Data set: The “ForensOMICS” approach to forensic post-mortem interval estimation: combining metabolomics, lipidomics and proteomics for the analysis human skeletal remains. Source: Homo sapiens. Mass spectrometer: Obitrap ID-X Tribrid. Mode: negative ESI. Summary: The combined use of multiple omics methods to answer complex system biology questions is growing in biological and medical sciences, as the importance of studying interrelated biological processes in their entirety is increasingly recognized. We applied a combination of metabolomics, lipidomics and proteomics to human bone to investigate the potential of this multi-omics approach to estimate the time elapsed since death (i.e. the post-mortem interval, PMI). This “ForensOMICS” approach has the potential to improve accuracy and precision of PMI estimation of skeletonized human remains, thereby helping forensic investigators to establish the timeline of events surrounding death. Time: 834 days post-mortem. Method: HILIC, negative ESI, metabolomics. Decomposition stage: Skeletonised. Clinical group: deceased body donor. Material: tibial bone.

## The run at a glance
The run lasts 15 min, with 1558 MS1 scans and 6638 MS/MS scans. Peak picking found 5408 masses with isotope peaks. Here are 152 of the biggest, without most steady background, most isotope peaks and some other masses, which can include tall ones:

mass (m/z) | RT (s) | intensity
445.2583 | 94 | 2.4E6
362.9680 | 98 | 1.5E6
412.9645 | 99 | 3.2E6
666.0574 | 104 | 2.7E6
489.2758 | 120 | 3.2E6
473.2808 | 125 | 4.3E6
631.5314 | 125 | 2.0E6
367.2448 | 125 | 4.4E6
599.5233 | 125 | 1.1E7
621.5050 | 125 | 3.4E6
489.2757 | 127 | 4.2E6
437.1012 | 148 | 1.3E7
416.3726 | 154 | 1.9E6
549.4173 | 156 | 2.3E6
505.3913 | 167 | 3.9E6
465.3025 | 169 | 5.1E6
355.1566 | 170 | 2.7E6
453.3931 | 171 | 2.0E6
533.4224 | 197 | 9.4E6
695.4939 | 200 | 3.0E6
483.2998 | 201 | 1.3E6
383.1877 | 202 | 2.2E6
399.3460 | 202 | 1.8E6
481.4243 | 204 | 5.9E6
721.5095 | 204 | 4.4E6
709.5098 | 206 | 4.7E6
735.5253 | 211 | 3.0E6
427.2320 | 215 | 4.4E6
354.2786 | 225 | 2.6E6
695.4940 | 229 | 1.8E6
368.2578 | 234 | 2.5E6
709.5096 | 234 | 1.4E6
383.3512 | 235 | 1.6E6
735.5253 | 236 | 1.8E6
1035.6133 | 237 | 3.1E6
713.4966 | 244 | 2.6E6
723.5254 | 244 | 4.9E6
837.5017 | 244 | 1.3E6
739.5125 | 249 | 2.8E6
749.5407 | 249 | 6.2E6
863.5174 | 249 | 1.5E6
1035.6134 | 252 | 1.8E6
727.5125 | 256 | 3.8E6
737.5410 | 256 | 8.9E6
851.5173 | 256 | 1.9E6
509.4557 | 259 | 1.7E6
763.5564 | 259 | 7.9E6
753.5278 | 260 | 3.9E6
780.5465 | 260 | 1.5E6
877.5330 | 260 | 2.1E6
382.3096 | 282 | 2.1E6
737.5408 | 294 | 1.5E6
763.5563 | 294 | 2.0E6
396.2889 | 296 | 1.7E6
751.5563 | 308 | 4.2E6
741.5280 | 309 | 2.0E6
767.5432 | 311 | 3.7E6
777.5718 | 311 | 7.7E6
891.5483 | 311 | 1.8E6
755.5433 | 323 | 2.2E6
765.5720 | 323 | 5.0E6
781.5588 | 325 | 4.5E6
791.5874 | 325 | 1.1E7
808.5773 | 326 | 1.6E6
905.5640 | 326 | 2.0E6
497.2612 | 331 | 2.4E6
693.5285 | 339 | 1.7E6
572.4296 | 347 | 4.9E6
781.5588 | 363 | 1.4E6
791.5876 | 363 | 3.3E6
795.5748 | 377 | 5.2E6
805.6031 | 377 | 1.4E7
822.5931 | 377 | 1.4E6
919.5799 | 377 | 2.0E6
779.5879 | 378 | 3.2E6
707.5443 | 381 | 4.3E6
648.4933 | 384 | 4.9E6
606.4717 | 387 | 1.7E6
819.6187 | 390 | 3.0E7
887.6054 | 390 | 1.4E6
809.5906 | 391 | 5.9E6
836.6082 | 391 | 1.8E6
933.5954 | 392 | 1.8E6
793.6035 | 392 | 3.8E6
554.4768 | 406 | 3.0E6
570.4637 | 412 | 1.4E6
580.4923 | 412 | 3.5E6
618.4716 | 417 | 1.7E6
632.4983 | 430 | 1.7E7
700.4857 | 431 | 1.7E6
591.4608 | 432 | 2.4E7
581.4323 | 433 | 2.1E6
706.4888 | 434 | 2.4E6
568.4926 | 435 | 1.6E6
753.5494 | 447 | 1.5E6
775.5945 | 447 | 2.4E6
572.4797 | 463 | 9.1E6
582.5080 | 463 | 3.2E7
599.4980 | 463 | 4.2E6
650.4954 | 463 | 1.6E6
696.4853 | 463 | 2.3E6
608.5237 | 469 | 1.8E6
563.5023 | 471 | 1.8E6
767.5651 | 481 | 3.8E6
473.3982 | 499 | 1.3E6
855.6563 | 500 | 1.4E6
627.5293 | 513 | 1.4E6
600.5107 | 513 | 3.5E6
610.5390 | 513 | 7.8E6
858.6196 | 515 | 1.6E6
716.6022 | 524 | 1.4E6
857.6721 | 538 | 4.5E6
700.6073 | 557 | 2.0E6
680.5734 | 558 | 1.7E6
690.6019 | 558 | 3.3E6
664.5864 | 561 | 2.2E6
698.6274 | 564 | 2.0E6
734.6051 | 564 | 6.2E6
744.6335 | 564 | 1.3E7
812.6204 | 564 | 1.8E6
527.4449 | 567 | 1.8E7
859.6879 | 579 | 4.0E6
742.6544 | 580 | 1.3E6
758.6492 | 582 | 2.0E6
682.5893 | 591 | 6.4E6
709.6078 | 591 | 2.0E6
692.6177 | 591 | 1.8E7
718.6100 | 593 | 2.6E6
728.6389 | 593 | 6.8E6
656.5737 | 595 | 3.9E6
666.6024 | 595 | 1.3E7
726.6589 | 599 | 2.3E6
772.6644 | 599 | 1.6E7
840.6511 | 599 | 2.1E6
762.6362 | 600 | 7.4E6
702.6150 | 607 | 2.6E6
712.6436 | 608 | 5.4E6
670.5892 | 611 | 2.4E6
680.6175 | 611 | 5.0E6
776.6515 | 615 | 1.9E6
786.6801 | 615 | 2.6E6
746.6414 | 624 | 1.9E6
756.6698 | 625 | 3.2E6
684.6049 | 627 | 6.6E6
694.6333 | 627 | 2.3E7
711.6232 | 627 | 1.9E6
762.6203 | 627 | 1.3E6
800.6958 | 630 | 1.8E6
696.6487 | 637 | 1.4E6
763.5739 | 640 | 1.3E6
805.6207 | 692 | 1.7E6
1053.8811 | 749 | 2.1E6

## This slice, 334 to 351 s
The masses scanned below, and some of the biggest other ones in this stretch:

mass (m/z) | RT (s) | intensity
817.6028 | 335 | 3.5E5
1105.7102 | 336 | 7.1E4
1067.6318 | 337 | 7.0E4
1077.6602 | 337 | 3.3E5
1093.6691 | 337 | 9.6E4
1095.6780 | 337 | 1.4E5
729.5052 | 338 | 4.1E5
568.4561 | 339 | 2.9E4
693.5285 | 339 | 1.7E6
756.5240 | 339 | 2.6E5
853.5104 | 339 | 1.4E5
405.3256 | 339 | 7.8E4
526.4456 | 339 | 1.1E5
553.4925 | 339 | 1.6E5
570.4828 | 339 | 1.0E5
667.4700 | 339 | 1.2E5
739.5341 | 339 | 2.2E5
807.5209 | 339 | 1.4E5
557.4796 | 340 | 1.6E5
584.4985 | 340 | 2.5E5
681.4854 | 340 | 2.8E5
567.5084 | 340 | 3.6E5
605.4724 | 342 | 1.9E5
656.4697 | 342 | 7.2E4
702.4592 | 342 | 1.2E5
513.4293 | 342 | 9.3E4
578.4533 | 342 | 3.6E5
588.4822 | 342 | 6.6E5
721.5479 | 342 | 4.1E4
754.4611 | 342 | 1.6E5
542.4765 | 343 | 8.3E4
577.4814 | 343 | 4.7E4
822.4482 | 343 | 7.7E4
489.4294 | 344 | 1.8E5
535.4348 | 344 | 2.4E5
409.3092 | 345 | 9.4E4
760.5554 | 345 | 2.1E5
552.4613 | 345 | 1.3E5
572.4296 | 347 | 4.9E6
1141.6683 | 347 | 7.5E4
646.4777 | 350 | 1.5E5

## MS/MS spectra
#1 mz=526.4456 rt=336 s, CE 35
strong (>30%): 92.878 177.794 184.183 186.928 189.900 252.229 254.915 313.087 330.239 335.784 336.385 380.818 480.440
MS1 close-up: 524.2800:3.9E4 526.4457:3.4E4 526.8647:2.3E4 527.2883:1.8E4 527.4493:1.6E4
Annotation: Best ion formula, uncertain: C31H60NO5-. This scan alone may not settle the call. Some main peaks are unassigned, so the spectrum may be mixed.

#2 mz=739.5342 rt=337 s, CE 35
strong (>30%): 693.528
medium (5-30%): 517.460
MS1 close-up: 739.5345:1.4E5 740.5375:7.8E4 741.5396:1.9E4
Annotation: Best ion formula, uncertain: C42H75O10-. This ion alone may not settle the call.
Peak assignments: 517.460 C34H61O3- | 693.528 C41H73O8- (loss of CH2O2)

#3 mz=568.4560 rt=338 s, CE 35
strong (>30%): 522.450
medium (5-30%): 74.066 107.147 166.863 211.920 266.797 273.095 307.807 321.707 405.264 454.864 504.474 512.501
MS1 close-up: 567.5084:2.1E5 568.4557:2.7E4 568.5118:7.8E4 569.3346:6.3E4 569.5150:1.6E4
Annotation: Best ion formula, uncertain: C33H62NO6-. This scan alone may not settle the call. Some main peaks are unassigned, so the spectrum may be mixed. The spectrum may be mixed.

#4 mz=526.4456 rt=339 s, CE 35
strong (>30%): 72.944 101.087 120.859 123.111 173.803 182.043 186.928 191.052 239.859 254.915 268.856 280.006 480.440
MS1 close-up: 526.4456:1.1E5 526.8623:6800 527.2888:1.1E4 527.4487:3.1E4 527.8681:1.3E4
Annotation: Ion formula C31H60NO5-; adduct and structure open. This scan alone may not settle the call. Some main peaks are unassigned, so the spectrum may be mixed.

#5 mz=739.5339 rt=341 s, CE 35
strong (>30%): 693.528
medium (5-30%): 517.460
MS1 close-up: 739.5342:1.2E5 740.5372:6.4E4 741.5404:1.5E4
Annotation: Best ion formula, uncertain: C42H75O10-. This ion alone may not settle the call.
Peak assignments: 517.460 C34H61O3- | 693.528 C41H73O8- (loss of CH2O2)

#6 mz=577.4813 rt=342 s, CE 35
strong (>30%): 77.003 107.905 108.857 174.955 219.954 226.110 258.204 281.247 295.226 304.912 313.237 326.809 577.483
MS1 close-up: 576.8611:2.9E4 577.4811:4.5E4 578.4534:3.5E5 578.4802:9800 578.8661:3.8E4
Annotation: Ion formula C36H65O5-; adduct and structure open. This scan alone may not settle the call. Some main peaks are unassigned, so the spectrum may be mixed.

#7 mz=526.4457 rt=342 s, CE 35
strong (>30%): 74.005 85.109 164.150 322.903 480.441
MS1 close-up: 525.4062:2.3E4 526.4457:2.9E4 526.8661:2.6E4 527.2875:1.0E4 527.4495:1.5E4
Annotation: Best ion formula, uncertain: C31H60NO5-. Some main peaks are unassigned, so the spectrum may be mixed.

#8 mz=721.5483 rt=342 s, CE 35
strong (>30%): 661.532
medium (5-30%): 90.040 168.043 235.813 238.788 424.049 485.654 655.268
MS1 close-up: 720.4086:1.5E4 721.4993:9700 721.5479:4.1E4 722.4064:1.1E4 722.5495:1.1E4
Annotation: Lipid: SM 32:0;O2 (C37H77N2O6P, [M+HCOO]-).
Peak assignments: 168.043 C4H11NO4P-

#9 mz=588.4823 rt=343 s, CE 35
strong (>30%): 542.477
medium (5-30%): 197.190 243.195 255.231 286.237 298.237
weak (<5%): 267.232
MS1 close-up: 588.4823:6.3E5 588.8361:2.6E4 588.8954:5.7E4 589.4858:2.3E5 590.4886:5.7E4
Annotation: Ion formula C33H66NO7-; adduct and structure open. Likely class: Sphingolipids.
Peak assignments: 197.190 C13H25O- | 243.195 C14H27O3- | 255.231 C16H31O2- | 267.232 C17H31O2- | 286.237 C16H32NO3- | 298.237 C17H32NO3- | 542.477 C32H64NO5- (loss of CH2O2)

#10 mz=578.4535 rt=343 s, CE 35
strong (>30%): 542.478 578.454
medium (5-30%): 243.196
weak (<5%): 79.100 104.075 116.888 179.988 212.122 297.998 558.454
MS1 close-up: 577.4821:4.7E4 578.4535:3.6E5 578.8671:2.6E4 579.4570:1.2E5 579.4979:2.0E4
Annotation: Comes out with scan 9, and the two masses fit one molecule, C32H65NO5, as [M+HCOO]- there and [M+Cl]- here. Without that clue: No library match. Candidate ion formulas, none certain: C32H65ClNO5- 0.11. Mass differences fit HCl to 542.478.

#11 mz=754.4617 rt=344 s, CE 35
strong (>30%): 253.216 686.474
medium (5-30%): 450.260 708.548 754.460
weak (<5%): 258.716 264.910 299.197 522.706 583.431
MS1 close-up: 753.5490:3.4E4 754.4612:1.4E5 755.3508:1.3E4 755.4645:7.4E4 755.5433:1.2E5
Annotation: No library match. Candidate ion formulas, none certain: C40H69NO10P- 0.49.

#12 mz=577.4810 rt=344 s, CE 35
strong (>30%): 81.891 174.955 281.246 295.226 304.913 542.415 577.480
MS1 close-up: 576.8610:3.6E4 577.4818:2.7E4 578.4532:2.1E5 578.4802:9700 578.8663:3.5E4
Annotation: Ion formula C36H65O5-; adduct and structure open. This scan alone may not settle the call. Some main peaks are unassigned, so the spectrum may be mixed. The spectrum may be mixed.

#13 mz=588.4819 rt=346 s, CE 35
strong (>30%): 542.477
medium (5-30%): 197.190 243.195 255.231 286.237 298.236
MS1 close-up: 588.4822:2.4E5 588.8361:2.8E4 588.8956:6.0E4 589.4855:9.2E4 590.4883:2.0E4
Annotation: Ion formula C33H66NO7-; adduct and structure open. Likely class: Sphingolipids.
Peak assignments: 197.190 C13H25O- | 243.195 C14H27O3- | 255.231 C16H31O2- | 286.237 C16H32NO3- | 298.236 C17H32NO3- | 542.477 C32H64NO5- (loss of CH2O2)

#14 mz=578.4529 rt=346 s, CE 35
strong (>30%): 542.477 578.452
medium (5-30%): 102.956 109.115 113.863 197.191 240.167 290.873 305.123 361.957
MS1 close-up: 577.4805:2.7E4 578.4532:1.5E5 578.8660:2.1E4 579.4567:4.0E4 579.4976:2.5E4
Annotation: Elutes with scan 9, and the two masses fit one molecule, C32H65NO5, as [M+HCOO]- there and [M+Cl]- here. From this scan alone: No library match. Candidate ion formulas, none certain: C32H65ClNO5- 0.15. Mass differences fit HCl to 542.477.

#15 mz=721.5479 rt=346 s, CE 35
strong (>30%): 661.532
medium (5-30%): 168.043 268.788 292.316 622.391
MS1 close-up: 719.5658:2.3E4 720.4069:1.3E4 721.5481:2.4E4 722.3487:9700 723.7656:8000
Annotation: SM 32:0;O2, C37H77N2O6P, [M+HCOO]-; sphingomyelin by its class-specific fragments. Sum composition; the individual chains are not resolved.
Peak assignments: 168.043 C4H11NO4P-

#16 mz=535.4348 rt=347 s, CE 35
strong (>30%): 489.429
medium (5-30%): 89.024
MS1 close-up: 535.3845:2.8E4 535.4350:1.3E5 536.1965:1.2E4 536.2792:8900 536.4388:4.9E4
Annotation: Best ion formula, uncertain: C33H59O5-.
Peak assignments: 89.024 C3H5O3- | 489.429 C32H57O3- (loss of CH2O2)

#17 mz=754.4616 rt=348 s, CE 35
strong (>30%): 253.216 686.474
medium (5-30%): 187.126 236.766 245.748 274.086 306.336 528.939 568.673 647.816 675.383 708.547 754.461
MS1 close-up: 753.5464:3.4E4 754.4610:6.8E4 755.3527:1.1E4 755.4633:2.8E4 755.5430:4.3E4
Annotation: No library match. Candidate ion formulas, none certain: C40H69NO10P- 0.28.

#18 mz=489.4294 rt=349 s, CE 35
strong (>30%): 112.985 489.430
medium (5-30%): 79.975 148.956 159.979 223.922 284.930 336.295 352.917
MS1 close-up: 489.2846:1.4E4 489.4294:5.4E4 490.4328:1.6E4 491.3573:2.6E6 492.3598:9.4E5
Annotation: Appears at about the same time as scan 16, whose fragments include this mass, so it may be a piece formed before the scan. Without that clue: Best ion formula, uncertain: C32H57O3-. This ion alone may not settle the call. Some main peaks are unassigned, so the spectrum may be mixed.

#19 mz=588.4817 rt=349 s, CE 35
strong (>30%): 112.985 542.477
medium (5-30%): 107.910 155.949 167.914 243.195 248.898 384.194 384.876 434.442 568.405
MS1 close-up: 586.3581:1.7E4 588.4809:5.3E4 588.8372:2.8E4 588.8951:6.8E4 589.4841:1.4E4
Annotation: Best ion formula, uncertain: C33H66NO7-. Some main peaks are unassigned, so the spectrum may be mixed. The spectrum may be mixed.

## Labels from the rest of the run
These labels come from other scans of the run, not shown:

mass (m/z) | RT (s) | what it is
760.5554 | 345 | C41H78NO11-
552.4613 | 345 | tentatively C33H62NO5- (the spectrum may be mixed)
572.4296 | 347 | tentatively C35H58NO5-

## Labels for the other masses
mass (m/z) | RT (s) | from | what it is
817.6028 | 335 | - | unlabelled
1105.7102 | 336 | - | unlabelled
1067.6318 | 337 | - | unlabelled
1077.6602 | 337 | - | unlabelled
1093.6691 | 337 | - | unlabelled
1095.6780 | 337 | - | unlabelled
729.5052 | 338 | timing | probably [M+Cl]- of the molecule that gives 739.5341 (tentatively C41H74O8)
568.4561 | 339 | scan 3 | tentatively C33H62NO6- (the spectrum may be mixed)
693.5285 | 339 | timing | probably [M-H]- of the molecule that gives 739.5341 (tentatively C41H74O8)
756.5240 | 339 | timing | probably [M+NO3]- of the molecule that gives 739.5341 (tentatively C41H74O8)
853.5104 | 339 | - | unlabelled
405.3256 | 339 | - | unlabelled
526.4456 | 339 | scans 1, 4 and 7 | tentatively C31H60NO5- (the spectrum may be mixed)
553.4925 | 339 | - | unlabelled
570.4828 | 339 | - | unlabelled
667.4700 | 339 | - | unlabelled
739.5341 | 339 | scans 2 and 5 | tentatively C42H75O10-, which with 693.5285, 729.5052, 756.5240 and 807.5209 fits [M+HCOO]- of C41H74O8
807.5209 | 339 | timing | probably [M+HCOO+HCOONa]- of the molecule that gives 739.5341 (tentatively C41H74O8)
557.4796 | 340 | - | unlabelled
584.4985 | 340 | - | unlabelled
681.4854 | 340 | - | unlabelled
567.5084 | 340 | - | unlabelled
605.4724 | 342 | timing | probably [M+NO3]- of the molecule that gives 588.4822 (C32H65NO5)
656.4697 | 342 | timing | probably [M+HCOO+HCOONa]- of the molecule that gives 588.4822 (C32H65NO5)
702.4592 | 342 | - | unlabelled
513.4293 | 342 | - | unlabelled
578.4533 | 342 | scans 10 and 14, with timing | probably [M+Cl]- of the molecule that gives 588.4822 (C32H65NO5)
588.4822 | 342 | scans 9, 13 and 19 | C33H66NO7-, which with 542.4765, 578.4533, 605.4724 and 656.4697 fits [M+HCOO]- of C32H65NO5
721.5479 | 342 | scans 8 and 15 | SM 32:0;O2, C37H77N2O6P [M+HCOO]-
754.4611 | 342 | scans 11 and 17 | unlabelled
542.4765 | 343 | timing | probably [M-H]- of the molecule that gives 588.4822 (C32H65NO5)
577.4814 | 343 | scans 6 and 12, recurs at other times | probably C36H65O5- (the spectrum may be mixed) (perhaps background, or a peak's tail)
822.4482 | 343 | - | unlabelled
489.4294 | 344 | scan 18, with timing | C32H57O3-, probably an in-source fragment of the molecule that gives 535.4348 (tentatively C33H59O5-)
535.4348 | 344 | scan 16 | tentatively C33H59O5-
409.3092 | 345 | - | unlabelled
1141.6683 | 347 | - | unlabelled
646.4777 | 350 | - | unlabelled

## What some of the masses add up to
- At 339 s, 5 masses probably come from one molecule, C41H74O8: 739.5341 [M+HCOO]-, 693.5285 [M-H]-, 729.5052 [M+Cl]-, 756.5240 [M+NO3]- and 807.5209 [M+HCOO+HCOONa]-.
- At 342 s, 5 masses probably come from one molecule, C32H65NO5: 588.4822 [M+HCOO]-, 542.4765 [M-H]-, 578.4533 [M+Cl]-, 605.4724 [M+NO3]- and 656.4697 [M+HCOO+HCOONa]-.